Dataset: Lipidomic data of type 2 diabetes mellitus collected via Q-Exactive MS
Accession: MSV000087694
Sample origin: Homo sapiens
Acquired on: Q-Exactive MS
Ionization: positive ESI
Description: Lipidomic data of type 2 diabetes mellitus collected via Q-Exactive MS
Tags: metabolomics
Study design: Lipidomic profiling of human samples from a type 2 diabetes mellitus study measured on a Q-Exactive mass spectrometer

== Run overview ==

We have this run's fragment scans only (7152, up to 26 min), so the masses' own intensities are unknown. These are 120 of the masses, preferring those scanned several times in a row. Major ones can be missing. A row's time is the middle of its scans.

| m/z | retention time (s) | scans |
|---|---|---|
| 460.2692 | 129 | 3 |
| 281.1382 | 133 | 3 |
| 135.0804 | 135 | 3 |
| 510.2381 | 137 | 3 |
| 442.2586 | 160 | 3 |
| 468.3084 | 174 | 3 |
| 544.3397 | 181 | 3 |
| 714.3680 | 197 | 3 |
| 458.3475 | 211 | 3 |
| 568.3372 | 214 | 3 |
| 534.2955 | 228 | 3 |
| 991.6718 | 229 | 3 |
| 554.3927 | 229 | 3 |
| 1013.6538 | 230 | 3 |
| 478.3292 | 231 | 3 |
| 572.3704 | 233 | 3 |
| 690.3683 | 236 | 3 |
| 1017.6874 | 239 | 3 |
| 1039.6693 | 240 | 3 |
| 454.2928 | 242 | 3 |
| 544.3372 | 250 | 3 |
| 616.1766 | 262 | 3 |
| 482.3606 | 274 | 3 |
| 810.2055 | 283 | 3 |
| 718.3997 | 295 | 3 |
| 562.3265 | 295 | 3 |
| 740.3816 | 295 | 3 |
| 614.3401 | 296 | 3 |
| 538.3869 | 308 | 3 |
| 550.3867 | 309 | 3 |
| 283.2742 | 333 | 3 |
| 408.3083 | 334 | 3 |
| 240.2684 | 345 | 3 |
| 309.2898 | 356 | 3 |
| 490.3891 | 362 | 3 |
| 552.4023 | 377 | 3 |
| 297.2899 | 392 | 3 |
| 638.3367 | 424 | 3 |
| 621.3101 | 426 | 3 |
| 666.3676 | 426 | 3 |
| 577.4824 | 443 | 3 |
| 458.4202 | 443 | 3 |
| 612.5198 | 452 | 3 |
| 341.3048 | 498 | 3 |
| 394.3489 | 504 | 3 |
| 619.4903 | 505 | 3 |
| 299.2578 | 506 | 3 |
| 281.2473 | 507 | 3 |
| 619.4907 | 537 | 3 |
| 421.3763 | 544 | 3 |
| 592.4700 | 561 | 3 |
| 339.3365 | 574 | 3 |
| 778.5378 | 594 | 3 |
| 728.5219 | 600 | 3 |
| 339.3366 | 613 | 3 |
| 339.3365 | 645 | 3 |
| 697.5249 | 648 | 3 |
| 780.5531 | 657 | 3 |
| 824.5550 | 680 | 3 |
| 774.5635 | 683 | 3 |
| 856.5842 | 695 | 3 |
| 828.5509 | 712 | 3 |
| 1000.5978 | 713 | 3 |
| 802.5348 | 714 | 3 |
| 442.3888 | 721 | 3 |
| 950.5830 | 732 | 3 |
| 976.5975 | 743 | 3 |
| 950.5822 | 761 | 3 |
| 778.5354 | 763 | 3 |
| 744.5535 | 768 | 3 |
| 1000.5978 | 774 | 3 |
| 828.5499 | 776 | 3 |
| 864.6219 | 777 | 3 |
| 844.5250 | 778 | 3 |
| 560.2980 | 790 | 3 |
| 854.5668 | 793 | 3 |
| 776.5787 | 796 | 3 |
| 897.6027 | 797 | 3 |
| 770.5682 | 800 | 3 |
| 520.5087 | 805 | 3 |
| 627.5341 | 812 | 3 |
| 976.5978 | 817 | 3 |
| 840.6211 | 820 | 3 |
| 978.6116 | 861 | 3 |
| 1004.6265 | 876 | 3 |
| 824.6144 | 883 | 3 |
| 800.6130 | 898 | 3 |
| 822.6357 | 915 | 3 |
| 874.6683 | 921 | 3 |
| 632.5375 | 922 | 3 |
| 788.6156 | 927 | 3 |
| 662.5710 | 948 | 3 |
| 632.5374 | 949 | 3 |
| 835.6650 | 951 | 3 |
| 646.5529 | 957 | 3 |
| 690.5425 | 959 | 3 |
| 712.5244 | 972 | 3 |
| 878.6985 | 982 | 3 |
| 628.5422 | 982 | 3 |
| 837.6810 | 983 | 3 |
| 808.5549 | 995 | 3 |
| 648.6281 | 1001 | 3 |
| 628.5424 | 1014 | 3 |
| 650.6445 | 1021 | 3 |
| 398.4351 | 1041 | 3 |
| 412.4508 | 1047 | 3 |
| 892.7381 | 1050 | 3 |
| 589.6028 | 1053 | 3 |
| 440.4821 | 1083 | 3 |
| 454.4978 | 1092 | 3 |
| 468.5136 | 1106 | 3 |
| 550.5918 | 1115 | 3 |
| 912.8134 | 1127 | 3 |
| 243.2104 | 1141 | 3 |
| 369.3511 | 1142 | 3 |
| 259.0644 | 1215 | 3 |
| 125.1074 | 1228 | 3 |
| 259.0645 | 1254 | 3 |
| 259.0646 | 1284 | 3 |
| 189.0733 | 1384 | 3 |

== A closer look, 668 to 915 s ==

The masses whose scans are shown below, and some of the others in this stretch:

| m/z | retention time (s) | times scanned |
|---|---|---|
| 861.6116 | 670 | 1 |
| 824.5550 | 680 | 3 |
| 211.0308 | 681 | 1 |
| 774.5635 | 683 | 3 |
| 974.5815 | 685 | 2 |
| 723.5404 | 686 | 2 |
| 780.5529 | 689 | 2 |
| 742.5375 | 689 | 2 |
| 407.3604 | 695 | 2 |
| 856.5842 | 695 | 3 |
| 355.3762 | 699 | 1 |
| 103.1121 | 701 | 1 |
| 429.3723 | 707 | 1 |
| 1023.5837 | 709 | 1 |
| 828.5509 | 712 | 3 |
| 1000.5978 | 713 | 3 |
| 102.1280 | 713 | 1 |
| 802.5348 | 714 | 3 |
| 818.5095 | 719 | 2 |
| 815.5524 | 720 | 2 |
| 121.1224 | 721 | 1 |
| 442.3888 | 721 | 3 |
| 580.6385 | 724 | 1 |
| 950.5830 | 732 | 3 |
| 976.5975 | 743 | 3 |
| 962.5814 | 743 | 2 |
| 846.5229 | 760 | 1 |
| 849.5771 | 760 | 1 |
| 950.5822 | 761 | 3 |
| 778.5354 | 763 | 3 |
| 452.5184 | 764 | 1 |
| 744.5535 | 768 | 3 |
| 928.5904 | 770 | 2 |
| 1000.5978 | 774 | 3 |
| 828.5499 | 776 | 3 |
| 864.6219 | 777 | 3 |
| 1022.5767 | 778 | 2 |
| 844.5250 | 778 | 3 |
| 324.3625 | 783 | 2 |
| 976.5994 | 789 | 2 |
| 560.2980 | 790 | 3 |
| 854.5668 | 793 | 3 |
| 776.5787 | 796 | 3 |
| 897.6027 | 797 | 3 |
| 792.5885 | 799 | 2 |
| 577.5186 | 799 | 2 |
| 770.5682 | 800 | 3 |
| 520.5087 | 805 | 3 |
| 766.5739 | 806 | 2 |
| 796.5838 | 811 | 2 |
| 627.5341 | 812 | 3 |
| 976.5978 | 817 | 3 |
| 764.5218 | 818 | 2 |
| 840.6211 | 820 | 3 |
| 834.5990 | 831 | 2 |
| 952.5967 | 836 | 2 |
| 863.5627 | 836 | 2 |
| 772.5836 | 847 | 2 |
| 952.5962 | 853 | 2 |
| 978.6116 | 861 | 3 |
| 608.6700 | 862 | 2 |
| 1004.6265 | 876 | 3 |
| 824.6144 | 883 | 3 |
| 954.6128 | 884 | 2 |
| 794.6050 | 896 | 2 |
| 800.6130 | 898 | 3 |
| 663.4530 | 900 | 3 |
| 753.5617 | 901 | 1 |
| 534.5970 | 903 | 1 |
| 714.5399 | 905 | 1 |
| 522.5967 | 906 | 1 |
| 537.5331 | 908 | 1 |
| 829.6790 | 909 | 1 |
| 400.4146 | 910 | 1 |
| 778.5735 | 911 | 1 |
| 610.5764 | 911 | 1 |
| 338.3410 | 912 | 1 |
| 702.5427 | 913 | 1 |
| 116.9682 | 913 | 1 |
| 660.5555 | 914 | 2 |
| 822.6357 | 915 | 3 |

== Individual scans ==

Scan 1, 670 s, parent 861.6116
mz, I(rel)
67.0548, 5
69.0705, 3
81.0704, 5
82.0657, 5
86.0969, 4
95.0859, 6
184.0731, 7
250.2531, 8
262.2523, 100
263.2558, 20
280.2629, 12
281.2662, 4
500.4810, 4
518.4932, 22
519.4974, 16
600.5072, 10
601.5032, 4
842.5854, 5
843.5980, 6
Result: Composition C46H86NO13+; not identified further. What was isolated is the M+1 isotope of that ion.

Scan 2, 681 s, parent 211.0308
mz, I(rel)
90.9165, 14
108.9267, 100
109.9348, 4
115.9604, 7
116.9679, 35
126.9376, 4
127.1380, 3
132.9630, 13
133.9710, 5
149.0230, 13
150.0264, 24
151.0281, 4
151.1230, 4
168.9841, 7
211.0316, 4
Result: Reads as inorganic or metal-containing ion. Confidence 0.80.

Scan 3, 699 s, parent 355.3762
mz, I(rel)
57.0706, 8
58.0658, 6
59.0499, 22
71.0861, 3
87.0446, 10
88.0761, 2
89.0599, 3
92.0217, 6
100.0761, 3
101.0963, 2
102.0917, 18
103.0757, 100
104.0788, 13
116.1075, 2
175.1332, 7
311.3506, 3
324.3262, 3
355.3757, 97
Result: By mass alone: 103.0757 C5H11O2+, 102.0917 C5H12NO+, 87.0446 C4H7O2+, 58.0658 C3H8N+.

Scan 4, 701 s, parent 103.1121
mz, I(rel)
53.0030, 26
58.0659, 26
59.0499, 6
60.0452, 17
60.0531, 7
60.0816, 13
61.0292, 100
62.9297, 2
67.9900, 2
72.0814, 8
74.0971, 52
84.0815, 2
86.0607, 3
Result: By mass alone: 74.0971 C4H12N+, 72.0814 C4H10N+.

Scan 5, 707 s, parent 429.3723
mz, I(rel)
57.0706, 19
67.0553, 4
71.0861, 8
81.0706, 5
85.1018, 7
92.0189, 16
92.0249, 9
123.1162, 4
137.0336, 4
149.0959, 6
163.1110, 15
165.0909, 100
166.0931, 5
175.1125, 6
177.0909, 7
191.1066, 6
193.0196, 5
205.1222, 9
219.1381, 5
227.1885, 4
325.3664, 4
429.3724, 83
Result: Tentative composition C29H49O2+. Confidence 0.81. Class: Prenol lipids.
Fragment ions: 429.3724 C29H49O2+ precursor | 219.1381 C14H19O2+ | 205.1222 C13H17O2+ | 191.1066 C12H15O2+ | 177.0909 C11H13O2+ | 175.1125 C12H15O+ | 165.0909 C10H13O2+ | 149.0959 C10H13O+ | 123.1162 C9H15+ | 85.1018 C6H13+ | 81.0706 C6H9+ | 71.0861 C5H11+ | 57.0706 C4H9+
Chance of each structure: 20% Cc1c(C)c2c(c(C)c1O)CCC(C)(C=CCC(C)CCCC(C)CCCC(C)C)O2 as [M+H]+ | 4% 13-hydroxy-alpha-tocopherol, Cc1c(C)c2c(c(C)c1O)CCC(C)(CCCC(C)CCCC(C)CCCC(C)CO)O2 as [M+H-H2O]+ | 3% Cc1c(C)c2c(c(C)c1O)CCC(C)(CCCC(C)CCCC(C)CCCC(C)(C)O)O2 as [M+H-H2O]+ | 3% Cc1c(C)c2c(c(C)c1O)CCC(C)(CCCC(C)CCCC(C)CCC1CC1C)O2 as [M+H]+ | 70% none of these

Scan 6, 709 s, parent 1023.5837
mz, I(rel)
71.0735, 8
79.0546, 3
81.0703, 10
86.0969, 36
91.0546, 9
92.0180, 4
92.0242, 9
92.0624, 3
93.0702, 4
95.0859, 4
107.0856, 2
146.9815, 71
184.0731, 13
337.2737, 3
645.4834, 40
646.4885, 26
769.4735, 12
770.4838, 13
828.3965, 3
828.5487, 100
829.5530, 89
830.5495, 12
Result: By mass alone: 92.0242 C4H2N3+, 91.0546 C7H7+, 86.0969 C5H12N+, 81.0703 C6H9+.

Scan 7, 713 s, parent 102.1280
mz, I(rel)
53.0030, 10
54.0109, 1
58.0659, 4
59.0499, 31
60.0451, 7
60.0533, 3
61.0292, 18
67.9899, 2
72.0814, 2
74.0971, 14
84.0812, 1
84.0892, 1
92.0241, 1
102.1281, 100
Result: Tentative composition C6H16N+.

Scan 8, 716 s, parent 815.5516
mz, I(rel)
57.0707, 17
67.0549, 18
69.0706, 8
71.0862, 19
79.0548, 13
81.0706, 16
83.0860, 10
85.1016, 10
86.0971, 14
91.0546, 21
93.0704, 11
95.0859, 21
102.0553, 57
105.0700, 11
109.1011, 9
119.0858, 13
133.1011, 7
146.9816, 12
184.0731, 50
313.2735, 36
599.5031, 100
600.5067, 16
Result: By mass alone: 133.1011 C10H13+, 119.0858 C9H11+, 109.1011 C8H13+, 105.0700 C8H9+, 102.0553 C4H8NO2+, 95.0859 C7H11+, 93.0704 C7H9+, 91.0546 C7H7+, 86.0971 C5H12N+, 85.1016 C6H13+, 83.0860 C6H11+, 81.0706 C6H9+, 79.0548 C6H7+, 71.0862 C5H11+, 69.0706 C5H9+, 67.0549 C5H7+.

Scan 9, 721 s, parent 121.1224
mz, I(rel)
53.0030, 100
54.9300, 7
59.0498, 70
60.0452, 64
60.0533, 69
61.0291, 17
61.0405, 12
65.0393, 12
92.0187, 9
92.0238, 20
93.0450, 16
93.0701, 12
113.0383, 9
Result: Not annotated.

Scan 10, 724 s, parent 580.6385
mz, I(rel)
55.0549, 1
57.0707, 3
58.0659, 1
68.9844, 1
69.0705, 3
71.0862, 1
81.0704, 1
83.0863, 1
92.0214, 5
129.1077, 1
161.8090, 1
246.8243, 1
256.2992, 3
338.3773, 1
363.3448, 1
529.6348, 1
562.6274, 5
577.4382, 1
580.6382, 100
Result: Composition C39H82NO+; not identified further.

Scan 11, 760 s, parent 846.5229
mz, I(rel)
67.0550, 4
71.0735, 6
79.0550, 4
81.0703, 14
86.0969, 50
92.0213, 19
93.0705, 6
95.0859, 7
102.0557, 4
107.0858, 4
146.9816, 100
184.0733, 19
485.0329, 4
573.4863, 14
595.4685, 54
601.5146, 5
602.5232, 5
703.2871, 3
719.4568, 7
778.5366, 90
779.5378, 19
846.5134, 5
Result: By mass alone: 95.0859 C7H11+, 93.0705 C7H9+, 86.0969 C5H12N+, 81.0703 C6H9+.

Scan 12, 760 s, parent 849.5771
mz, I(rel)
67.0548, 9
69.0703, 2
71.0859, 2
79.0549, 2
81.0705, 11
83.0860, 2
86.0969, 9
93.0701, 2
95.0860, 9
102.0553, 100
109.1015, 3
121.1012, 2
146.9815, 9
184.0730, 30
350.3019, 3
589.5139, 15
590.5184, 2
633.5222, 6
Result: By mass alone: 102.0553 C4H8NO2+, 95.0860 C7H11+, 86.0969 C5H12N+, 81.0705 C6H9+, 67.0548 C5H7+.

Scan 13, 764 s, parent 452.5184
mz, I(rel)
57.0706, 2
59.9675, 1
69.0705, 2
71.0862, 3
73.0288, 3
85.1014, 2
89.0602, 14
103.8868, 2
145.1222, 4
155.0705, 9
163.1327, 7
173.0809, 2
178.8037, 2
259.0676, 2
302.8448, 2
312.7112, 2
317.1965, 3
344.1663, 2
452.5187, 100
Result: By mass alone: 155.0705 C8H11O3+, 145.1222 C8H17O2+, 89.0602 C4H9O2+, 85.1014 C6H13+, 73.0288 C3H5O2+, 71.0862 C5H11+, 69.0705 C5H9+.

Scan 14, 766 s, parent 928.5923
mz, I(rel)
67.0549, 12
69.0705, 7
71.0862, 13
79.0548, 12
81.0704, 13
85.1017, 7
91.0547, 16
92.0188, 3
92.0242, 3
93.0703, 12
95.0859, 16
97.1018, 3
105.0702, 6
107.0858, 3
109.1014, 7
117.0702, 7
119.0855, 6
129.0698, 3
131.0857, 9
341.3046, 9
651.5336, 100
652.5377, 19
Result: Probably PI 40:6, C49H83O13P, as [M+NH4]+. Confidence 0.84.
Fragment ions: 651.5336 C36H76O7P+ | 131.0857 C10H11+ | 119.0855 C9H11+ | 117.0702 C9H9+ | 109.1014 C8H13+ | 105.0702 C8H9+ | 95.0859 C7H11+ | 93.0703 C7H9+ | 91.0547 C7H7+ | 85.1017 C6H13+ | 81.0704 C6H9+ | 79.0548 C6H7+ | 71.0862 C5H11+ | 69.0705 C5H9+ | 67.0549 C5H7+

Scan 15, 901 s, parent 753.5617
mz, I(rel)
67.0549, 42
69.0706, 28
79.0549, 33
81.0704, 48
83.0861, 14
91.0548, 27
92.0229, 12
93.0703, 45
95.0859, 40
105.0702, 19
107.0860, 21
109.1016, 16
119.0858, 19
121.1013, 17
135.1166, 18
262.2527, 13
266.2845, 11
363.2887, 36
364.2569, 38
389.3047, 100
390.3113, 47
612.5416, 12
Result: Probably PE O-38:5, C43H78NO7P, as [M+H]+. What was isolated is the M+1 isotope of that ion. Confidence 0.77.

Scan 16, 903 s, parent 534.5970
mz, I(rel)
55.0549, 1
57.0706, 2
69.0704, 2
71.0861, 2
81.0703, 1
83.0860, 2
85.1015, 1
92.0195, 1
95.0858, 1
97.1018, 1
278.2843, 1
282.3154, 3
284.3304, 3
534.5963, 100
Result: By mass alone: 97.1018 C7H13+, 95.0858 C7H11+, 85.1015 C6H13+, 83.0860 C6H11+, 81.0703 C6H9+, 71.0861 C5H11+, 69.0704 C5H9+, 55.0549 C4H7+.

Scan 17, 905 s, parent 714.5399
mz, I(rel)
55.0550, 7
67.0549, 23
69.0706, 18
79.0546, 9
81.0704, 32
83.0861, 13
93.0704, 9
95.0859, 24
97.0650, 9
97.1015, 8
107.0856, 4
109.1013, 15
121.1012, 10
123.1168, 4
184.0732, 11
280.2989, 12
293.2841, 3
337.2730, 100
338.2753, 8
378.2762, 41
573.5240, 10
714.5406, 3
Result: Composition C40H77NO7P+; not identified further. Confidence 0.98. Class: Glycerophospholipids.
Fragment ions: 714.5406 C40H77NO7P+ precursor | 573.5240 C38H69O3+ loss of C2H8NO4P | 378.2762 C23H38O4+• | 184.0732 C5H15NO4P+ | 121.1012 C9H13+ | 109.1013 C8H13+ | 107.0856 C8H11+ | 97.1015 C7H13+ | 97.0650 C6H9O+ | 95.0859 C7H11+ | 93.0704 C7H9+ | 83.0861 C6H11+ | 81.0704 C6H9+ | 79.0546 C6H7+ | 69.0706 C5H9+ | 67.0549 C5H7+ | 55.0550 C4H7+

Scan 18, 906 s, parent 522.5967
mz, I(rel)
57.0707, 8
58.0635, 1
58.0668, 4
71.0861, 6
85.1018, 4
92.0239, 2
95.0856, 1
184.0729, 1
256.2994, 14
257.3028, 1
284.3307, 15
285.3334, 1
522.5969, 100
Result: Tentative composition C36H76N+. The call may need more than this one scan.

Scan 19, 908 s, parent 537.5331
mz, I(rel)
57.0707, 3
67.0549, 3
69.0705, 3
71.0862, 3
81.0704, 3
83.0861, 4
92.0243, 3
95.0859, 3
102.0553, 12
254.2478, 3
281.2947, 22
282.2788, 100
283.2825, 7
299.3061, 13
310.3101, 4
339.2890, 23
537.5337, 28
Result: Composition C34H69N2O2+; not identified further.

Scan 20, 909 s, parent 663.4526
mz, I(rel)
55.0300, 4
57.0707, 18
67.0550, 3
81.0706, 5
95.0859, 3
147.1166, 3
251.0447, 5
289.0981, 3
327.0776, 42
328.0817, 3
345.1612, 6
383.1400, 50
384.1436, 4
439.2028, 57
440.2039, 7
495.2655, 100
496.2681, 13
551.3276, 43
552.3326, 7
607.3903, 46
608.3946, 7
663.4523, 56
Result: Likely Tris(2,4-di-tert-butylphenyl)phosphate, CC(C)(C)c1ccc(OP(=O)(Oc2ccc(C(C)(C)C)cc2C(C)(C)C)Oc2ccc(C(C)(C)C)cc2C(C)(C)C)c(C(C)(C)C)c1 or a close isomer (C42H63O4P, [M+H]+).

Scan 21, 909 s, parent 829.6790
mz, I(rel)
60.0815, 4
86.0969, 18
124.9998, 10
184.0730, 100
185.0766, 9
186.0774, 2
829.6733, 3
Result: Tentative composition C47H94N2O7P+. Confidence 0.64.
Fragment ions: 829.6733 C47H94N2O7P+ precursor | 184.0730 C5H15NO4P+ | 124.9998 C2H6O4P+ | 86.0969 C5H12N+

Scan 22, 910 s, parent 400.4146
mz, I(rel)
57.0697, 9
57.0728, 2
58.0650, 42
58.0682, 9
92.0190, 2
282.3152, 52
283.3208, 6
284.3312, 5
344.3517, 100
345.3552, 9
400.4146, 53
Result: C25H54NO2+; most likely C25H54NO2 as [M]+. No structure assigned.

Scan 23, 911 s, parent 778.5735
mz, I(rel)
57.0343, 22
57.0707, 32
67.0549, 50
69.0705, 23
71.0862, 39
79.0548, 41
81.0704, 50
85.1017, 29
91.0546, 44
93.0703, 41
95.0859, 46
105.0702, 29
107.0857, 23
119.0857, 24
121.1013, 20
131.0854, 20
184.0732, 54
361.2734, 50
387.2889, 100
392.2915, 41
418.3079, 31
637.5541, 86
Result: Tentative composition C45H81NO7P+. Confidence 0.87. Class: Glycerophospholipids.
Fragment ions: 418.3079 C22H45NO4P+ | 361.2734 C23H37O3+ | 184.0732 C5H15NO4P+ | 131.0854 C10H11+ | 121.1013 C9H13+ | 119.0857 C9H11+ | 107.0857 C8H11+ | 105.0702 C8H9+ | 95.0859 C7H11+ | 93.0703 C7H9+ | 91.0546 C7H7+ | 85.1017 C6H13+ | 81.0704 C6H9+ | 79.0548 C6H7+ | 71.0862 C5H11+ | 69.0705 C5H9+ | 67.0549 C5H7+ | 57.0707 C4H9+ | 57.0343 C3H5O+

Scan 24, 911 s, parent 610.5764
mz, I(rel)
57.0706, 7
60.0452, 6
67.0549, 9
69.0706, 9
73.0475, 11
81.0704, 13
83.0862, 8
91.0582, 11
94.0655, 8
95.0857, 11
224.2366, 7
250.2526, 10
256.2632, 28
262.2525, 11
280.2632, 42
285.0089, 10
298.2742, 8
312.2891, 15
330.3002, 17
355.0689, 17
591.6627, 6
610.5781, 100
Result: Tentative composition C38H76NO4+. Confidence 0.69.
Fragment ions: 610.5781 C38H76NO4+ precursor | 330.3002 C19H40NO3+ | 298.2742 C18H36NO2+ | 256.2632 C16H34NO+ | 250.2526 C17H32N+ | 95.0857 C7H11+ | 94.0655 C6H8N+ | 83.0862 C6H11+ | 81.0704 C6H9+ | 69.0706 C5H9+ | 67.0549 C5H7+ | 60.0452 C2H6NO+ | 57.0706 C4H9+

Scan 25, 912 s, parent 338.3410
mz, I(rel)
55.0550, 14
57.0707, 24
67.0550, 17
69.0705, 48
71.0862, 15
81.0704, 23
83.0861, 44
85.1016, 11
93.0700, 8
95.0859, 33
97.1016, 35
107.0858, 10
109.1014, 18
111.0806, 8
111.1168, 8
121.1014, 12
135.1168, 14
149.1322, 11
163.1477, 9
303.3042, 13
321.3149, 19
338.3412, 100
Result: C22H44NO+; most likely C22H43NO as [M+H]+. No structure assigned. Confidence 0.93. Class: Fatty Acyls.
Fragment ions: 338.3412 C22H44NO+ precursor | 321.3149 C22H41O+ loss of NH3 | 163.1477 C12H19+ | 149.1322 C11H17+ | 135.1168 C10H15+ | 121.1014 C9H13+ | 111.1168 C8H15+ | 111.0806 C7H11O+ | 109.1014 C8H13+ | 107.0858 C8H11+ | 97.1016 C7H13+ | 95.0859 C7H11+ | 93.0700 C7H9+ | 85.1016 C6H13+ | 83.0861 C6H11+ | 81.0704 C6H9+ | 71.0862 C5H11+ | 69.0705 C5H9+ | 67.0550 C5H7+ | 57.0707 C4H9+ | 55.0550 C4H7+

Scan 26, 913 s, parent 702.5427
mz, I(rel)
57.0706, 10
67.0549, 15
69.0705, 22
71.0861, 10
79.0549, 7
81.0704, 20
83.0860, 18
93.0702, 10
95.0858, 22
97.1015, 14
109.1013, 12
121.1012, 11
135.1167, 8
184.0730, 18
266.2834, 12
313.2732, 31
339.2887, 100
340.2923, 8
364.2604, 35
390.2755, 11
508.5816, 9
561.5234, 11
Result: Composition C39H77NO7P+; not identified further.

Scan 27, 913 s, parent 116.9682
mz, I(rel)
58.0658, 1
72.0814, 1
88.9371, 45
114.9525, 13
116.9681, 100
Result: Reads as inorganic or metal-containing ion. Confidence 0.80.

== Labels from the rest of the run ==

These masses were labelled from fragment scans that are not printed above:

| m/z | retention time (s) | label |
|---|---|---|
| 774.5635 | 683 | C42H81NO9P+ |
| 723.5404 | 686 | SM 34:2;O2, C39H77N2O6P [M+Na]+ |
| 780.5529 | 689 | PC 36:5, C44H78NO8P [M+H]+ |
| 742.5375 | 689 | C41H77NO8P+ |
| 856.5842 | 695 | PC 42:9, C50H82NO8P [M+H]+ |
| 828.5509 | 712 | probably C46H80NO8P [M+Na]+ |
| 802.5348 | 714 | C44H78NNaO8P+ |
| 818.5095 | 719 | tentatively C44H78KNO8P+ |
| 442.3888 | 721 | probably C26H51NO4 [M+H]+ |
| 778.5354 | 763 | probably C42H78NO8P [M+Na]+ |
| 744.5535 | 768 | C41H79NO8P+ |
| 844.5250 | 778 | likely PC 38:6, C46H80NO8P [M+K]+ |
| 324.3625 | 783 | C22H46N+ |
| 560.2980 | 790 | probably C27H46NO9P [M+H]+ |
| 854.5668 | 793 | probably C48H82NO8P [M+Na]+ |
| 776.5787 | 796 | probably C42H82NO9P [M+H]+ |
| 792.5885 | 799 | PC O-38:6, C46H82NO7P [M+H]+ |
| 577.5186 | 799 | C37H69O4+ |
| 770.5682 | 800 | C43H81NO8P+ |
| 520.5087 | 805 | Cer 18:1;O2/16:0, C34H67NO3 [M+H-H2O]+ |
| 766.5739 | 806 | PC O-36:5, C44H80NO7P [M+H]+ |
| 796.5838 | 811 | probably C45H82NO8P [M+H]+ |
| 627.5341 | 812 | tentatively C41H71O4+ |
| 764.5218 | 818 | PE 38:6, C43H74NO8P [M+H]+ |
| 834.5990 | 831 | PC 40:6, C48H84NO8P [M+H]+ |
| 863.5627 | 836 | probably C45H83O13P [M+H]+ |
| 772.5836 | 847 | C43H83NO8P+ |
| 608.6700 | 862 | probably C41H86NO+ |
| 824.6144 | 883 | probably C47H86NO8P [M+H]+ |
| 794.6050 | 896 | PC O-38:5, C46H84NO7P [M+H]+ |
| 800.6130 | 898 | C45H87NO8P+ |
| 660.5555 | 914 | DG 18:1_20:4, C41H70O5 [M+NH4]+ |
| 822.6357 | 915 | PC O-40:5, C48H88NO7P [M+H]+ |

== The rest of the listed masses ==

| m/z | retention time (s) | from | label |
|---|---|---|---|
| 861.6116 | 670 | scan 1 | perhaps an isotope peak of C46H86NO13+ |
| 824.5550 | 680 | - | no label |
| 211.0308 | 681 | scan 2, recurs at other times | probably an inorganic or metal-containing ion (perhaps background, or a peak's tail) |
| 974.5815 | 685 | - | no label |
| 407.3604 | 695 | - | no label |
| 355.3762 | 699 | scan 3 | no label |
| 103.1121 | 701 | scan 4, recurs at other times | no label (perhaps background, or a peak's tail) |
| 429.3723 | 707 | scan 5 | tentatively C29H49O2+ |
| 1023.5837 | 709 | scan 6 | no label |
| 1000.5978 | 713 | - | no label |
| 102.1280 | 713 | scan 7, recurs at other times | tentatively C6H16N+ (perhaps background, or a peak's tail) |
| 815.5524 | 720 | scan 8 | no label |
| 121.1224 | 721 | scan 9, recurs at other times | no label (perhaps background, or a peak's tail) |
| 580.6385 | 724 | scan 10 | probably C39H82NO+ |
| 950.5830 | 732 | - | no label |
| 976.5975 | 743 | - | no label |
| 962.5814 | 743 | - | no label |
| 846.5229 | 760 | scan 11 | no label |
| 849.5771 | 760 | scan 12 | no label |
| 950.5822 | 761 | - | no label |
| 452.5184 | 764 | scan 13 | no label |
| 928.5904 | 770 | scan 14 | likely PI 40:6, C49H83O13P [M+NH4]+ |
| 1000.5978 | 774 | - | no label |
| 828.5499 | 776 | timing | probably [M+Na]+ of the molecule that gives 844.5250 (likely PC 38:6) |
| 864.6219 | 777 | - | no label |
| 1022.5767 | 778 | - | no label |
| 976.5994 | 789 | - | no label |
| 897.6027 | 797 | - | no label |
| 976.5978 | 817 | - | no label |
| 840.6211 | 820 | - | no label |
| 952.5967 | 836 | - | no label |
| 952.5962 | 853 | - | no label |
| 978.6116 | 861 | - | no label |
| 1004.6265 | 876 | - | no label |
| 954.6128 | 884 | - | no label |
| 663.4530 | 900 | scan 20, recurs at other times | likely Tris(2,4-di-tert-butylphenyl)phosphate or an isomer, C42H63O4P [M+H]+, usually a lab contaminant (perhaps background, or a peak's tail) |
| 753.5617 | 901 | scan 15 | perhaps an isotope peak of C43H79NO7P+ |
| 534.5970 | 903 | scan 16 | no label |
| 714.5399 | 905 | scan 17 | C40H77NO7P+ |
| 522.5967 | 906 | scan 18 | tentatively C36H76N+ |
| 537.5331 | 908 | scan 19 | probably C34H69N2O2+ |
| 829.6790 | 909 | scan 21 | tentatively C47H94N2O7P+ |
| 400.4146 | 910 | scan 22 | probably C25H54NO2 [M]+ |
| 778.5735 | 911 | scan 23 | tentatively C45H81NO7P+ |
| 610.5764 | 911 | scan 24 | tentatively C38H76NO4+ |
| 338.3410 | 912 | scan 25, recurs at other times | probably C22H43NO [M+H]+ (perhaps background, or a peak's tail) |
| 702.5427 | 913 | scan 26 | probably C39H77NO7P+ |
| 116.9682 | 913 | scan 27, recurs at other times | probably an inorganic or metal-containing ion (perhaps background, or a peak's tail) |

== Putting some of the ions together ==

- At 778 s, 2 masses probably come from one molecule, likely PC 38:6 (C46H80NO8P): 844.5250 [M+K]+ and 828.5499 [M+Na]+.